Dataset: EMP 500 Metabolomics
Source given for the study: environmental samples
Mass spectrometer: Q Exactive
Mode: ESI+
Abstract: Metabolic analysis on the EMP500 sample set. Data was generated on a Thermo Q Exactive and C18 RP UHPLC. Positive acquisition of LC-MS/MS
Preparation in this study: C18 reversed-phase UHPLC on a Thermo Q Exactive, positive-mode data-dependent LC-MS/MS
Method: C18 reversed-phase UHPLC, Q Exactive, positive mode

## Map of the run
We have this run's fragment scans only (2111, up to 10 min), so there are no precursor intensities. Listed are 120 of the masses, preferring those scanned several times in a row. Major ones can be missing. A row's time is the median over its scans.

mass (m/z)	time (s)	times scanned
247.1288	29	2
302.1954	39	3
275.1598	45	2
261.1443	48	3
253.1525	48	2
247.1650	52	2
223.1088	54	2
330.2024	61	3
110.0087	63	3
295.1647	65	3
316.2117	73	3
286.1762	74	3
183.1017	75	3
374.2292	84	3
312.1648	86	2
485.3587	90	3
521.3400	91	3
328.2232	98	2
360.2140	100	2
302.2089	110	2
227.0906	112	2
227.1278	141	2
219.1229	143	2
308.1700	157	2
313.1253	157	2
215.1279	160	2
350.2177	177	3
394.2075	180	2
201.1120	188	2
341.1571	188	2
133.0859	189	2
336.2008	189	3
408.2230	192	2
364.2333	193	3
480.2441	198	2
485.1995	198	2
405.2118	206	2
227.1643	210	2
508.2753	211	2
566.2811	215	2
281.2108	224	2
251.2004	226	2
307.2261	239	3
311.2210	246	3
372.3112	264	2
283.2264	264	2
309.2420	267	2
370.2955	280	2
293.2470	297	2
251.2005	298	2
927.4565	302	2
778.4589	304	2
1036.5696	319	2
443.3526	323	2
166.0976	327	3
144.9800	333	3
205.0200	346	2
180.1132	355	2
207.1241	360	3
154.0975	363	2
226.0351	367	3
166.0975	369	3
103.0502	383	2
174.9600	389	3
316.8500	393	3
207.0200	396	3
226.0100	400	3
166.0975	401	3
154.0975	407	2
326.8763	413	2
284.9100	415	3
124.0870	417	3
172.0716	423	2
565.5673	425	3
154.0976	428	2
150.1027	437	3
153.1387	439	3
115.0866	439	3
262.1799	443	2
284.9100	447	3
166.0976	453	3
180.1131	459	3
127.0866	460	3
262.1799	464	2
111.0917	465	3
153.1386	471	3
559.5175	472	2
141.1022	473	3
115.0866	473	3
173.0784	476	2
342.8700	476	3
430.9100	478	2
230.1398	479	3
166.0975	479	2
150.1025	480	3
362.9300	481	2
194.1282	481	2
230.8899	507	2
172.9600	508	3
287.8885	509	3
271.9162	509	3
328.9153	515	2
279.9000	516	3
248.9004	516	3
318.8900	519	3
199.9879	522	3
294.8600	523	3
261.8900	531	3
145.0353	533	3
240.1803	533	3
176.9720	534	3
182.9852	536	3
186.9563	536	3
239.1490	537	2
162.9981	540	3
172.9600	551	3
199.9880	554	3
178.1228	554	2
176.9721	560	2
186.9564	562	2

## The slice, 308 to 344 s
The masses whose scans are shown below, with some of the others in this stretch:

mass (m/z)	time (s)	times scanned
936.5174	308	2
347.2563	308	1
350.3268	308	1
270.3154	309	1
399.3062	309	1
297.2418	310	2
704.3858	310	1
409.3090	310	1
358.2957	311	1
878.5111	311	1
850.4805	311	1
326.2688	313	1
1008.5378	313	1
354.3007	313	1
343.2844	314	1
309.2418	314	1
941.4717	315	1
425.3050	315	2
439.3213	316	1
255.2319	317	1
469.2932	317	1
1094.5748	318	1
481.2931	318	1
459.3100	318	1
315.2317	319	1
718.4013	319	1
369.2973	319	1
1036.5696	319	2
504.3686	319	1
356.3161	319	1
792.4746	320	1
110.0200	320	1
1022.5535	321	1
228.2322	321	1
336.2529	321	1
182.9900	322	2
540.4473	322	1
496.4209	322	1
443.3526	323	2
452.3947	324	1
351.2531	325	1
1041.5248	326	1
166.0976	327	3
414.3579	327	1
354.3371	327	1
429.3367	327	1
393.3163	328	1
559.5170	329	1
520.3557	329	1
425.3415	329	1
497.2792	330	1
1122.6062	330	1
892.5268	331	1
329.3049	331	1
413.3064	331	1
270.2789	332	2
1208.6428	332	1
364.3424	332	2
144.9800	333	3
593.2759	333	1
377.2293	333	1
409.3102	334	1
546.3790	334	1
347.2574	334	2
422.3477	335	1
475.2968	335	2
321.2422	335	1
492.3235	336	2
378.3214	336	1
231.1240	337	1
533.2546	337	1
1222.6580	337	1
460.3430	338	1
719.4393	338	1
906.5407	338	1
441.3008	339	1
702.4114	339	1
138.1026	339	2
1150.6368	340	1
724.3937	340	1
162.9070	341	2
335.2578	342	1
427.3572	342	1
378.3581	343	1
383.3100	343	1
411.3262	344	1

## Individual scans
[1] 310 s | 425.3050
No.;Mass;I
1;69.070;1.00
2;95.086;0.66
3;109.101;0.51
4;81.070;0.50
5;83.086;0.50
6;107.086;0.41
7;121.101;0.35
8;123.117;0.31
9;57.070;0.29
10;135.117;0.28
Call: Level 3: related to the [M+H]+ ion of Ergosterol peroxide, CC(C)C(C)C=CC(C)C1CCC2C1(C)CCC1C23C=CC2(CC(O)CCC12C)OO3, with -H4 (-4.0313 Da). (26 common, 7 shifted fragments) Likely C28H40O3, observed as [M+H]+. Probably four fewer hydrogens (two more double bonds or rings); the site is not known. The formula is firmer than the structure.
Annotated peaks:
  135.117 C10H15+
  123.117 C9H15+
  121.101 C9H13+
  109.101 C8H13+
  107.086 C8H11+
  95.086 C7H11+
  83.086 C6H11+
  81.070 C6H9+
  69.070 C5H9+
  57.070 C4H9+

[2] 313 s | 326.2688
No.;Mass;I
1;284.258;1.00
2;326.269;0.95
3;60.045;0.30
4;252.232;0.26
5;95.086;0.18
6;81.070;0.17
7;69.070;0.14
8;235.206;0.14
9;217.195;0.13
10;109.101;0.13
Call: Ion formula C19H36NO3+; adduct and structure open.
Annotated peaks:
  326.269 precursor
  284.258 C17H34NO2+ (C2H2O lost)
  252.232 C16H30NO+ (C3H6O2 lost)
  235.206 C16H27O+ (C3H9NO2 lost)
  217.195 C16H25+
  109.101 C8H13+
  95.086 C7H11+
  81.070 C6H9+
  69.070 C5H9+
  60.045 C2H6NO+

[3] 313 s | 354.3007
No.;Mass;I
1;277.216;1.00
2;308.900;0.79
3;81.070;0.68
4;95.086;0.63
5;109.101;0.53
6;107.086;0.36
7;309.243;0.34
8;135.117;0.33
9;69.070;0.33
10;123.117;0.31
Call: Ion formula C21H40NO3+; adduct and structure open.
Annotated peaks:
  309.243 C19H33O3+ (C2H7N lost)
  277.216 C18H29O2+
  135.117 C10H15+
  123.117 C9H15+
  109.101 C8H13+
  107.086 C8H11+
  95.086 C7H11+
  81.070 C6H9+
  69.070 C5H9+

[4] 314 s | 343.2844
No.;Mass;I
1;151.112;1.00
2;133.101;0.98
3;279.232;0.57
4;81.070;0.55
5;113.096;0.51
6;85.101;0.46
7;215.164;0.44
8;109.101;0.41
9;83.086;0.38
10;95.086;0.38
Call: Level 3: related to FA 18:1;O2, with +C2H4 (+28.0313 Da). 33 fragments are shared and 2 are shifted. Ion C20H39O4+, neutral C20H38O4. The link is tentative.
Annotated peaks:
  279.232 C18H31O2+
  215.164 C12H23O3+
  151.112 C10H15O+
  133.101 C10H13+
  113.096 C7H13O+
  109.101 C8H13+
  95.086 C7H11+
  85.101 C6H13+
  83.086 C6H11+
  81.070 C6H9+

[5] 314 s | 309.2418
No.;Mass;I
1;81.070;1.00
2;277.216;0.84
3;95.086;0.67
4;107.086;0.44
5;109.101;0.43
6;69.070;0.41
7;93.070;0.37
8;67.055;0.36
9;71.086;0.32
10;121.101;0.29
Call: Ion formula C19H33O3+; adduct and structure open. Likely class: Fatty Acyls.
Annotated peaks:
  277.216 C18H29O2+ (CH4O lost)
  121.101 C9H13+
  109.101 C8H13+
  107.086 C8H11+
  95.086 C7H11+
  93.070 C7H9+
  81.070 C6H9+
  71.086 C5H11+
  69.070 C5H9+
  67.055 C5H7+

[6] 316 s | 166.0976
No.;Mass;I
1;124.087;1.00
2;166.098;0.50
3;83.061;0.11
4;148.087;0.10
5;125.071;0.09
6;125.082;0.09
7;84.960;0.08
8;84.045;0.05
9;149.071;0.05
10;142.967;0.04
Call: C8H12N3O+; most likely C8H11N3O as [M+H]+. No structure assigned.
Annotated peaks:
  166.098 precursor
  149.071 C8H9N2O+ (NH3 lost)
  148.087 C8H10N3+ (H2O lost)
  125.071 C6H9N2O+ (C2H3N lost)
  124.087 C6H10N3+ (C2H2O lost)
  84.045 C4H6NO+ (C4H6N2 lost)
  83.061 C4H7N2+ (C4H5NO lost)
Possible structures for C8H11N3O [M+H]+ (probability):
  N-(2,5-dimethylpyrimidin-4-yl)acetamide, CC(=O)Nc1nc(C)ncc1C (in silico), p=0.09
  CC(=O)Nc1cnc(C)nc1C (in silico), p=0.04
  CC(=O)Nc1nc(C)cnc1C (in silico), p=0.04
  not listed, p=0.83

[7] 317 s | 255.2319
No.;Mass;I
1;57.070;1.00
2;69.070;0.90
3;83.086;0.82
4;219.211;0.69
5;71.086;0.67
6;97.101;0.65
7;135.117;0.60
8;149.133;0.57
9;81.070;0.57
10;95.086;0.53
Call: Ion formula C16H31O2+; adduct and structure open. Likely class: Fatty Acyls.
Annotated peaks:
  219.211 C16H27+ (2 H2O lost)
  135.117 C10H15+
  97.101 C7H13+
  95.086 C7H11+
  83.086 C6H11+
  81.070 C6H9+
  71.086 C5H11+
  69.070 C5H9+
  57.070 C4H9+

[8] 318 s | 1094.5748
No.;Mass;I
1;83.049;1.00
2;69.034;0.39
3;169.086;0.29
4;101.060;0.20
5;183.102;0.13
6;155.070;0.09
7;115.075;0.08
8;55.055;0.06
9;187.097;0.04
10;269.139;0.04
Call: Small ions: 69.034 C4H5O+, 55.055 C4H7+.

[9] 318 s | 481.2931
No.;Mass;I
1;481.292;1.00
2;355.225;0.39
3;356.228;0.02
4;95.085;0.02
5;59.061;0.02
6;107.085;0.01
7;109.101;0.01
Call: C28H42NaO5+; most likely C28H42O5 as [M+Na]+. No structure assigned.
Annotated peaks:
  481.292 precursor
  95.085 C7H11+

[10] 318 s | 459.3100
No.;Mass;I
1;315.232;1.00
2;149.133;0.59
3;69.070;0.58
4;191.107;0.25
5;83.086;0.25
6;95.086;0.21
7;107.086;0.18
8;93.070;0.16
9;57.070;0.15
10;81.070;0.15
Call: Comes out with scan 9, and together they fit one molecule, C28H42O5, as [M+Na]+ there and [M+H]+ here. Tentatively Chaxine B, CC(C)C(C)C=CC(C)C1CCC2C(=CC(=O)OC3(C)CCC(O)CC3=O)C(=O)CCC21C or a related isomer (C28H42O5, [M+H]+). Likely class: Prenol lipids.
Annotated peaks:
  315.232 C21H31O2+
  191.107 C12H15O2+
  149.133 C11H17+
  107.086 C8H11+
  95.086 C7H11+
  93.070 C7H9+
  83.086 C6H11+
  81.070 C6H9+
  69.070 C5H9+
  57.070 C4H9+
Possible structures for C28H42O5 [M+H]+ (probability):
  Chaxine B, CC(C)C(C)C=CC(C)C1CCC2C(=CC(=O)OC3(C)CCC(O)CC3=O)C(=O)CCC21C, p=0.41
  CC(C)C(C)C=CC(C)C1CCC2C(=CC(=O)OC3CCC(C)(O)C(=O)C3)C(=O)CCC21C, p=0.16
  not listed, p=0.43

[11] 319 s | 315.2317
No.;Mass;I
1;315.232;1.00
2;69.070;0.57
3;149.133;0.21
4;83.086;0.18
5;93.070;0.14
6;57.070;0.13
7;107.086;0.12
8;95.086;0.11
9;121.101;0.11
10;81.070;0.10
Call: Ion formula C21H31O2+; adduct and structure open.
Annotated peaks:
  315.232 precursor
  149.133 C11H17+
  121.101 C9H13+
  107.086 C8H11+
  95.086 C7H11+
  93.070 C7H9+
  83.086 C6H11+
  81.070 C6H9+
  69.070 C5H9+
  57.070 C4H9+

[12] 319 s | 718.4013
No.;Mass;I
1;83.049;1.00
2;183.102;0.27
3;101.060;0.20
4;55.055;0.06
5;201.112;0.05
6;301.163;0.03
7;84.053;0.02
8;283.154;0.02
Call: Small ions: 55.055 C4H7+. Formula candidates: C35H60NO14+ 0.32.

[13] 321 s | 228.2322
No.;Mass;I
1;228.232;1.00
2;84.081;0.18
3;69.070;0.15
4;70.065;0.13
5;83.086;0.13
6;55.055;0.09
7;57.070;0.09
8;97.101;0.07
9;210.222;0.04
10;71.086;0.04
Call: Ion formula C14H30NO+; adduct and structure open.
Annotated peaks:
  228.232 precursor
  210.222 C14H28N+ (H2O lost)
  97.101 C7H13+
  84.081 C5H10N+
  83.086 C6H11+
  71.086 C5H11+
  70.065 C4H8N+
  69.070 C5H9+
  57.070 C4H9+
  55.055 C4H7+

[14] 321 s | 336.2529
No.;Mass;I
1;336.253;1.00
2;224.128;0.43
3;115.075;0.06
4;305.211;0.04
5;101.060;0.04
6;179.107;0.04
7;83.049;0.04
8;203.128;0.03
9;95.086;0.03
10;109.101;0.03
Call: C20H34NO3+; most likely C20H33NO3 as [M+H]+. No structure assigned.
Annotated peaks:
  336.253 precursor
  305.211 C19H29O3+ (CH5N lost)
  224.128 C12H18NO3+
  179.107 C11H15O2+
  115.075 C6H11O2+
  109.101 C8H13+
  101.060 C5H9O2+
  95.086 C7H11+
  83.049 C5H7O+

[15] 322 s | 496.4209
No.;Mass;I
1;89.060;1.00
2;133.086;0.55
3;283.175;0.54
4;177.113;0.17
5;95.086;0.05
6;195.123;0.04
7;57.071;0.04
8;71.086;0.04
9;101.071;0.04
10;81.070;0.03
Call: C26H58NO7+; most likely C26H54O7 as [M+NH4]+. No structure assigned. Likely class: Organooxygen compounds.
Annotated peaks:
  283.175 C12H27O7+
  195.123 C8H19O5+
  95.086 C7H11+
  57.071 C4H9+

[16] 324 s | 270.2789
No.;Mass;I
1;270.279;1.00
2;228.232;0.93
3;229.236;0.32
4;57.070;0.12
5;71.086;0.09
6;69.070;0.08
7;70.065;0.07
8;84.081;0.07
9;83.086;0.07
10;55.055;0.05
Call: C17H36NO+; most likely C17H35NO as [M+H]+. No structure assigned.
Annotated peaks:
  270.279 precursor
  228.232 C14H30NO+ (C3H6 lost)
  84.081 C5H10N+
  83.086 C6H11+
  71.086 C5H11+
  70.065 C4H8N+
  69.070 C5H9+
  57.070 C4H9+
  55.055 C4H7+

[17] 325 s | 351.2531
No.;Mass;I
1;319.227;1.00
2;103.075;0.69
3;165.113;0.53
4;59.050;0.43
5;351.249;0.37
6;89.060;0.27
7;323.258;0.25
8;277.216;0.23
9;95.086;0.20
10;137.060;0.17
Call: Ion formula C21H35O4+; adduct and structure open.
Annotated peaks:
  323.258 C20H35O3+ (CO lost)
  319.227 C20H31O3+ (CH4O lost)
  277.216 C18H29O2+ (C3H6O2 lost)
  165.113 C7H17O4+
  137.060 C8H9O2+
  103.075 C5H11O2+
  95.086 C7H11+
  59.050 C3H7O+

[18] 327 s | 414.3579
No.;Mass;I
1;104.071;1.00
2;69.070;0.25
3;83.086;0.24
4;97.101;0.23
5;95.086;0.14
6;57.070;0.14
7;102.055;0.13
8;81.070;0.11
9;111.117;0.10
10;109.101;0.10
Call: Ion formula C24H48NO4+; adduct and structure open. Likely class: Carboxylic acids and derivatives.
Annotated peaks:
  111.117 C8H15+
  109.101 C8H13+
  104.071 C4H10NO2+
  102.055 C4H8NO2+
  97.101 C7H13+
  95.086 C7H11+
  83.086 C6H11+
  81.070 C6H9+
  69.070 C5H9+
  57.070 C4H9+

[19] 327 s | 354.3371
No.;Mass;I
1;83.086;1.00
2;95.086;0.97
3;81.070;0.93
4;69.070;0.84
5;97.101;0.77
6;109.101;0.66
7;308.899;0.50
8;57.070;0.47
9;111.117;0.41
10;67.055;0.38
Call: Ion formula C22H44NO2+; adduct and structure open.
Annotated peaks:
  111.117 C8H15+
  109.101 C8H13+
  97.101 C7H13+
  95.086 C7H11+
  83.086 C6H11+
  81.070 C6H9+
  69.070 C5H9+
  67.055 C5H7+
  57.070 C4H9+

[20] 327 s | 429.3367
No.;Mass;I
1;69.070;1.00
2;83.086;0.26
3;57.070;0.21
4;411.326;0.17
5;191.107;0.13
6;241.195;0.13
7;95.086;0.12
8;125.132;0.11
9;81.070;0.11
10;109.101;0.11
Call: Tentative: Ergosterol peroxide (C28H44O3, [M+H]+), CC(C)C(C)C=CC(C)C1CCC2C1(C)CCC1C23C=CC2(CC(O)CCC12C)OO3, or a close isomer. Belongs to Steroids and steroid derivatives.
Annotated peaks:
  411.326 C28H43O2+ (H2O lost)
  241.195 C18H25+
  125.132 C9H17+
  109.101 C8H13+
  95.086 C7H11+
  83.086 C6H11+
  81.070 C6H9+
  69.070 C5H9+
  57.070 C4H9+

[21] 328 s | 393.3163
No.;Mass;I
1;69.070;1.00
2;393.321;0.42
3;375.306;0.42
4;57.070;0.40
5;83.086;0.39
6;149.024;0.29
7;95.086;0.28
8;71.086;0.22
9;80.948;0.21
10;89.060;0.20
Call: Ion formula C28H41O+; adduct and structure open.
Annotated peaks:
  375.306 C28H39+ (H2O lost)
  95.086 C7H11+
  83.086 C6H11+
  71.086 C5H11+
  69.070 C5H9+
  57.070 C4H9+

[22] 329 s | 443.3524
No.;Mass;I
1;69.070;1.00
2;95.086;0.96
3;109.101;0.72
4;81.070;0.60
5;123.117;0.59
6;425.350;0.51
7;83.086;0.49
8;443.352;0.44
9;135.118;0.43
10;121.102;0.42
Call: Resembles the [M+H-H2O]+ spectrum of 24(S)-hydroxycholesterol (CC(C)C(O)CCC(C)C1CCC2C3CC=C4CC(O)CCC4(C)C3CCC12C, m/z 385.3465); the precursor differs by +C2H2O2. 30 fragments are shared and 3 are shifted. That gives C29H47O3+. The formula is firmer than the structure.
Annotated peaks:
  443.352 precursor
  135.118 C10H15+
  123.117 C9H15+
  121.102 C9H13+
  109.101 C8H13+
  95.086 C7H11+
  83.086 C6H11+
  81.070 C6H9+
  69.070 C5H9+

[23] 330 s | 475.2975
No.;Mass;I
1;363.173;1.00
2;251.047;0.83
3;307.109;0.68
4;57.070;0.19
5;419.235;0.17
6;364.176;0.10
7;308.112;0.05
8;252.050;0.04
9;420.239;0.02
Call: C28H44O4P+; most likely C28H43O4P as [M+H]+. No structure assigned. Likely class: Organic phosphoric acids and derivatives.
Annotated peaks:
  419.235 C24H36O4P+ (C4H8 lost)
  363.173 C20H28O4P+
  307.109 C16H20O4P+
  251.047 C12H12O4P+
  57.070 C4H9+

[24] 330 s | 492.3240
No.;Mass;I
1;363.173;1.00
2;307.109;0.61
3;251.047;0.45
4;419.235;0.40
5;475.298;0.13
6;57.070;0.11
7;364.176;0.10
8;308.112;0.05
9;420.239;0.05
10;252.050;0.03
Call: Appears at about the same time as scan 23, and the two masses fit one molecule, C28H43O4P, as [M+H]+ there and [M+NH4]+ here. [M+NH4]+ of C28H43O4P; best candidate, uncertain: bis(2,4-ditert-butylphenyl) hydrogen phosphate, CC(C)(C)c1ccc(OP(=O)(O)Oc2ccc(C(C)(C)C)cc2C(C)(C)C)c(C(C)(C)C)c1. Likely class: Organic phosphoric acids and derivatives.
Annotated peaks:
  475.298 C28H44O4P+ (NH3 lost)
  419.235 C24H36O4P+ (C4H11N lost)
  363.173 C20H28O4P+
  307.109 C16H20O4P+
  251.047 C12H12O4P+
  57.070 C4H9+
Possible structures for C28H43O4P [M+NH4]+ (probability):
  bis(2,4-ditert-butylphenyl) hydrogen phosphate, CC(C)(C)c1ccc(OP(=O)(O)Oc2ccc(C(C)(C)C)cc2C(C)(C)C)c(C(C)(C)C)c1, p=0.64
  bis(2,6-ditert-butylphenyl) hydrogen phosphate, CC(C)(C)c1cccc(C(C)(C)C)c1OP(=O)(O)Oc1c(C(C)(C)C)cccc1C(C)(C)C, p=0.04
  bis(3,5-ditert-butylphenyl) hydrogen phosphate, CC(C)(C)c1cc(OP(=O)(O)Oc2cc(C(C)(C)C)cc(C(C)(C)C)c2)cc(C(C)(C)C)c1, p=0.03
  not listed, p=0.29

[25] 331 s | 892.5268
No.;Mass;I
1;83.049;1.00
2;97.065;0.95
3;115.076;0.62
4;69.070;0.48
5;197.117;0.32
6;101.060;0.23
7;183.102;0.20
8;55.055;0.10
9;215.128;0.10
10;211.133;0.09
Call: Best ion formula, uncertain: C44H78NO17+.
Annotated peaks:
  215.128 C11H19O4+
  211.133 C12H19O3+
  197.117 C11H17O3+
  183.102 C10H15O3+
  115.076 C6H11O2+
  101.060 C5H9O2+
  97.065 C6H9O+
  83.049 C5H7O+
  69.070 C5H9+
  55.055 C4H7+

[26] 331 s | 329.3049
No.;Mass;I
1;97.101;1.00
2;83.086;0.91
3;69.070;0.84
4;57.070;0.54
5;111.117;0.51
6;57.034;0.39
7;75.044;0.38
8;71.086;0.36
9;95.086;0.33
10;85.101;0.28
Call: C20H41O3+; most likely C20H40O3 as [M+H]+. No structure assigned.
Annotated peaks:
  111.117 C8H15+
  97.101 C7H13+
  95.086 C7H11+
  85.101 C6H13+
  83.086 C6H11+
  75.044 C3H7O2+
  71.086 C5H11+
  69.070 C5H9+
  57.070 C4H9+
  57.034 C3H5O+

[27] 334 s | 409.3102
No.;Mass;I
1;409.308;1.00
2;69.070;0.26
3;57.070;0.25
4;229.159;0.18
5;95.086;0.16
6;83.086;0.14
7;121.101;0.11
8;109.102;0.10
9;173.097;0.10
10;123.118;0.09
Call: Best ion formula, uncertain: C28H41O2+.
Annotated peaks:
  409.308 precursor
  229.159 C16H21O+
  173.097 C12H13O+
  123.118 C9H15+
  121.101 C9H13+
  109.102 C8H13+
  95.086 C7H11+
  83.086 C6H11+
  69.070 C5H9+
  57.070 C4H9+

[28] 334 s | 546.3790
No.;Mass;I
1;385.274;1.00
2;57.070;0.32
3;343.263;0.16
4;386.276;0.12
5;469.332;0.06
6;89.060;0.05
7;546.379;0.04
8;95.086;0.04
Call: C32H52NO6+; most likely C32H48O6 as [M+NH4]+. No structure assigned. Likely class: Prenol lipids.
Annotated peaks:
  546.379 precursor
  469.332 C30H45O4+ (C2H7NO2 lost)
  385.274 C25H37O3+
  343.263 C23H35O2+
  57.070 C4H9+

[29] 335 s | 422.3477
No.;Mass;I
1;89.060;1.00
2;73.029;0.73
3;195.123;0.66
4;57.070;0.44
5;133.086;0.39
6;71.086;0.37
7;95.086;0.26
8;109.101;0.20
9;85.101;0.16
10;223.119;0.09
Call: C22H48NO6+; most likely C22H44O6 as [M+NH4]+. No structure assigned. Likely class: Carboxylic acids and derivatives.
Annotated peaks:
  223.119 C9H19O6+
  195.123 C8H19O5+
  109.101 C8H13+
  95.086 C7H11+
  85.101 C6H13+
  73.029 C3H5O2+
  71.086 C5H11+
  57.070 C4H9+
Possible structures for C22H44O6 [M+NH4]+ (probability):
  CCCCCCCCCCCCCOCCOCCOCCOCCOC=O (in silico), p=0.20
  not listed, p=0.80

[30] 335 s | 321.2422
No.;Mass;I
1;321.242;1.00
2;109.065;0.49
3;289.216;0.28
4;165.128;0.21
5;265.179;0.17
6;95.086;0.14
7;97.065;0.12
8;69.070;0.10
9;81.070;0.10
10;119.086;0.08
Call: C20H33O3+; most likely C20H32O3 as [M+H]+. No structure assigned.
Annotated peaks:
  321.242 precursor
  289.216 C19H29O2+ (CH4O lost)
  265.179 C16H25O3+ (C4H8 lost)
  165.128 C11H17O+
  119.086 C9H11+
  109.065 C7H9O+
  97.065 C6H9O+
  95.086 C7H11+
  81.070 C6H9+
  69.070 C5H9+

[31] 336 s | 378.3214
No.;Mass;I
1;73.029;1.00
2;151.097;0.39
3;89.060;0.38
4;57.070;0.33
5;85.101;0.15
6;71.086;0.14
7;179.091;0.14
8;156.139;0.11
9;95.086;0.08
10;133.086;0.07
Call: C20H44NO5+; most likely C20H40O5 as [M+NH4]+. No structure assigned.
Annotated peaks:
  179.091 C7H15O5+
  156.139 C9H18NO+
  151.097 C6H15O4+
  95.086 C7H11+
  85.101 C6H13+
  73.029 C3H5O2+
  71.086 C5H11+
  57.070 C4H9+
Possible structures for C20H40O5 [M+NH4]+ (probability):
  CCCCCCCCCCCCCOCCOCCOCCOC=O (in silico), p=0.17
  not listed, p=0.83

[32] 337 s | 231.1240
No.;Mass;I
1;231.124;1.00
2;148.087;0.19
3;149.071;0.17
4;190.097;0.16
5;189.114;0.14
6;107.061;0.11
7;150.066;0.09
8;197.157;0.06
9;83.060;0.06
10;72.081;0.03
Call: Ion formula C12H15N4O+; adduct and structure open.
Annotated peaks:
  231.124 precursor
  190.097 C10H12N3O+ (C2H3N lost)
  189.114 C10H13N4+ (C2H2O lost)
  150.066 C7H8N3O+ (C5H7N lost)
  149.071 C8H9N2O+ (C4H6N2 lost)
  148.087 C8H10N3+ (C4H5NO lost)
  107.061 C6H7N2+
  83.060 C4H7N2+
  72.081 C4H10N+

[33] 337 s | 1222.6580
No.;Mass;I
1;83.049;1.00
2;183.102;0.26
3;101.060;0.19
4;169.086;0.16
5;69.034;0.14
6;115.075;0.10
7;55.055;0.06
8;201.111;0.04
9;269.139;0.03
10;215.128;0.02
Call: Small ions: 69.034 C4H5O+, 55.055 C4H7+.

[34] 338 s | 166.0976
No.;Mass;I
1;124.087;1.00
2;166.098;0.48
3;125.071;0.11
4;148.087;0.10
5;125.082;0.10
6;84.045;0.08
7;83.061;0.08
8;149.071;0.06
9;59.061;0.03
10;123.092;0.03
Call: C8H12N3O+; most likely C8H11N3O as [M+H]+. No structure assigned.
Annotated peaks:
  166.098 precursor
  149.071 C8H9N2O+ (NH3 lost)
  148.087 C8H10N3+ (H2O lost)
  125.071 C6H9N2O+ (C2H3N lost)
  124.087 C6H10N3+ (C2H2O lost)
  84.045 C4H6NO+ (C4H6N2 lost)
  83.061 C4H7N2+ (C4H5NO lost)
Possible structures for C8H11N3O [M+H]+ (probability):
  N-(2,5-dimethylpyrimidin-4-yl)acetamide, CC(=O)Nc1nc(C)ncc1C (in silico), p=0.09
  CC(=O)Nc1cnc(C)nc1C (in silico), p=0.04
  CC(=O)Nc1nc(C)cnc1C (in silico), p=0.04
  not listed, p=0.83

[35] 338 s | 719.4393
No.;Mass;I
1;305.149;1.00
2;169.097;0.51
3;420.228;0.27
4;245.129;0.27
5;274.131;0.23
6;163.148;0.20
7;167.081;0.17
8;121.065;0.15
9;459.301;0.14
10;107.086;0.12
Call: Small ions: 163.148 C12H19+, 107.086 C8H11+.

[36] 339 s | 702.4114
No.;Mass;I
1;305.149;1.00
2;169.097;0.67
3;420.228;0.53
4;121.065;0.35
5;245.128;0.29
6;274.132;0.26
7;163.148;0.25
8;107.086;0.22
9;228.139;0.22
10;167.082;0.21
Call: Small ions: 163.148 C12H19+, 107.086 C8H11+.

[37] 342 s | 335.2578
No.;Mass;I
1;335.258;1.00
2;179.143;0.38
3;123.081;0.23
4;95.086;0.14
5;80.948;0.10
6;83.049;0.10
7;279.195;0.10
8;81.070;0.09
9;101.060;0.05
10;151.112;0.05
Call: Ion formula C21H35O3+; adduct and structure open.
Annotated peaks:
  335.258 precursor
  279.195 C17H27O3+ (C4H8 lost)
  179.143 C12H19O+
  151.112 C10H15O+
  123.081 C8H11O+
  101.060 C5H9O2+
  95.086 C7H11+
  83.049 C5H7O+
  81.070 C6H9+

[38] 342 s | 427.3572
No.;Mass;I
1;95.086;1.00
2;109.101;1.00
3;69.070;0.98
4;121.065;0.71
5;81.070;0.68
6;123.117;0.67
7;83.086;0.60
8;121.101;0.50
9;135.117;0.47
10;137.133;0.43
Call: Ion formula C29H47O2+; adduct and structure open. Likely class: Steroids and steroid derivatives.
Annotated peaks:
  137.133 C10H17+
  135.117 C10H15+
  123.117 C9H15+
  121.101 C9H13+
  121.065 C8H9O+
  109.101 C8H13+
  95.086 C7H11+
  83.086 C6H11+
  81.070 C6H9+
  69.070 C5H9+

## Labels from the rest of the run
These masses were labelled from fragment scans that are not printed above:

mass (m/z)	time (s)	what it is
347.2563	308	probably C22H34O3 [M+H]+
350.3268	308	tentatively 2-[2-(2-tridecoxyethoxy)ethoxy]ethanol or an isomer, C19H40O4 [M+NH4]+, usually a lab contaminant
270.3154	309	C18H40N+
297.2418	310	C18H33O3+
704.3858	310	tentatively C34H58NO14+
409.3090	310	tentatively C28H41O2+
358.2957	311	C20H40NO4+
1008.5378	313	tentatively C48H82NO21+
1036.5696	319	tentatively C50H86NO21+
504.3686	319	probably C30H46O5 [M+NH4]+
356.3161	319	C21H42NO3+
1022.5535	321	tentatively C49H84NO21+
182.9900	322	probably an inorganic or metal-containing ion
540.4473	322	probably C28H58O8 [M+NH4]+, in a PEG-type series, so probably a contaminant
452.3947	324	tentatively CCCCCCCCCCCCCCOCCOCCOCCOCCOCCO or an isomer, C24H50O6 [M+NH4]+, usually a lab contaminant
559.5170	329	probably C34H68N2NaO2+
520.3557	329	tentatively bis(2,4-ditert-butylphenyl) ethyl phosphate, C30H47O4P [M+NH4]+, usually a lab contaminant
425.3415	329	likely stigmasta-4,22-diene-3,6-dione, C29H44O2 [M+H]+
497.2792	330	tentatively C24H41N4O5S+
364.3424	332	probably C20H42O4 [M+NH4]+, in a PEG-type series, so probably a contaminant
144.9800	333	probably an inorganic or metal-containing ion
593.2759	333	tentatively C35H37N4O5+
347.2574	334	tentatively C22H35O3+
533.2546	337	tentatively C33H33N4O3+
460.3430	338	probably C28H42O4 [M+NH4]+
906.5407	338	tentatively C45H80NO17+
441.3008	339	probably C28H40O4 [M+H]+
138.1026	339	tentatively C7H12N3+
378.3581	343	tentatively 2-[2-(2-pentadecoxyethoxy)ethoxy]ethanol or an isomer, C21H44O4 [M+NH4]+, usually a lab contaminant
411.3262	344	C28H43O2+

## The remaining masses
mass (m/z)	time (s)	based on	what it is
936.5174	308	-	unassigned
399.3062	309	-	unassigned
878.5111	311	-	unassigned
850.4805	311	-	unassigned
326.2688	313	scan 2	C19H36NO3+
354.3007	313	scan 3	C21H40NO3+
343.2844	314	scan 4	C20H39O4+
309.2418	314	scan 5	C19H33O3+
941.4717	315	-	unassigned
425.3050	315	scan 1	probably C28H40O3 [M+H]+
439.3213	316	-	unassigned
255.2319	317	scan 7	C16H31O2+
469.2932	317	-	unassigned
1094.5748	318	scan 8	unassigned
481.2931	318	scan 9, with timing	probably [M+Na]+ of the molecule that gives 459.3100 (tentatively Chaxine B or an isomer)
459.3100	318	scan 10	tentatively Chaxine B or an isomer, C28H42O5 [M+H]+
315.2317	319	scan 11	C21H31O2+
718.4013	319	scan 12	unassigned
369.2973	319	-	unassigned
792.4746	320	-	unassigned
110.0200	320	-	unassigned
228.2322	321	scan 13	C14H30NO+
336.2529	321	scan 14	probably C20H33NO3 [M+H]+
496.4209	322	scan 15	probably C26H54O7 [M+NH4]+, in a PEG-type series, so probably a contaminant
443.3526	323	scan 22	C29H47O3+
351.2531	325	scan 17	C21H35O4+
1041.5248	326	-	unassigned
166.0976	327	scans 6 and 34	probably C8H11N3O [M+H]+
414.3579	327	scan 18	C24H48NO4+
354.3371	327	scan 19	C22H44NO2+
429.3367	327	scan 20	tentatively Ergosterol peroxide or an isomer, C28H44O3 [M+H]+
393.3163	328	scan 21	C28H41O+
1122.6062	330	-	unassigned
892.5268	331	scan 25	tentatively C44H78NO17+
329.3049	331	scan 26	probably C20H40O3 [M+H]+
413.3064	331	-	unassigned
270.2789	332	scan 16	probably C17H35NO [M+H]+
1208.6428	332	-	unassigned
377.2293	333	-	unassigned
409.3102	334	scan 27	tentatively C28H41O2+
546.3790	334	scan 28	probably C32H48O6 [M+NH4]+
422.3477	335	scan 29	probably C22H44O6 [M+NH4]+
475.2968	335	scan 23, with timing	probably [M+H]+ of the molecule that gives 492.3235 (C28H43O4P), usually a lab contaminant
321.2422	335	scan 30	probably C20H32O3 [M+H]+
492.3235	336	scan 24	tentatively bis(2,4-ditert-butylphenyl) hydrogen phosphate, C28H43O4P [M+NH4]+, usually a lab contaminant
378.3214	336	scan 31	probably C20H40O5 [M+NH4]+
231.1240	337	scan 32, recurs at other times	C12H15N4O+ (perhaps background, or a peak's tail)
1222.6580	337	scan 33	unassigned
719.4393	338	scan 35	unassigned
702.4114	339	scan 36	unassigned
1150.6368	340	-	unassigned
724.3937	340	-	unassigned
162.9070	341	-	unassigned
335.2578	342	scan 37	C21H35O3+
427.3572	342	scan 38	C29H47O2+
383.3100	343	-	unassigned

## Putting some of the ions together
- At 318 s, 2 masses probably come from one molecule, tentatively Chaxine B or an isomer (C28H42O5): 459.3100 [M+H]+ and 481.2931 [M+Na]+.
- At 336 s, 2 masses probably come from one molecule, tentatively bis(2,4-ditert-butylphenyl) hydrogen phosphate (C28H43O4P), usually a lab contaminant: 492.3235 [M+NH4]+ and 475.2968 [M+H]+.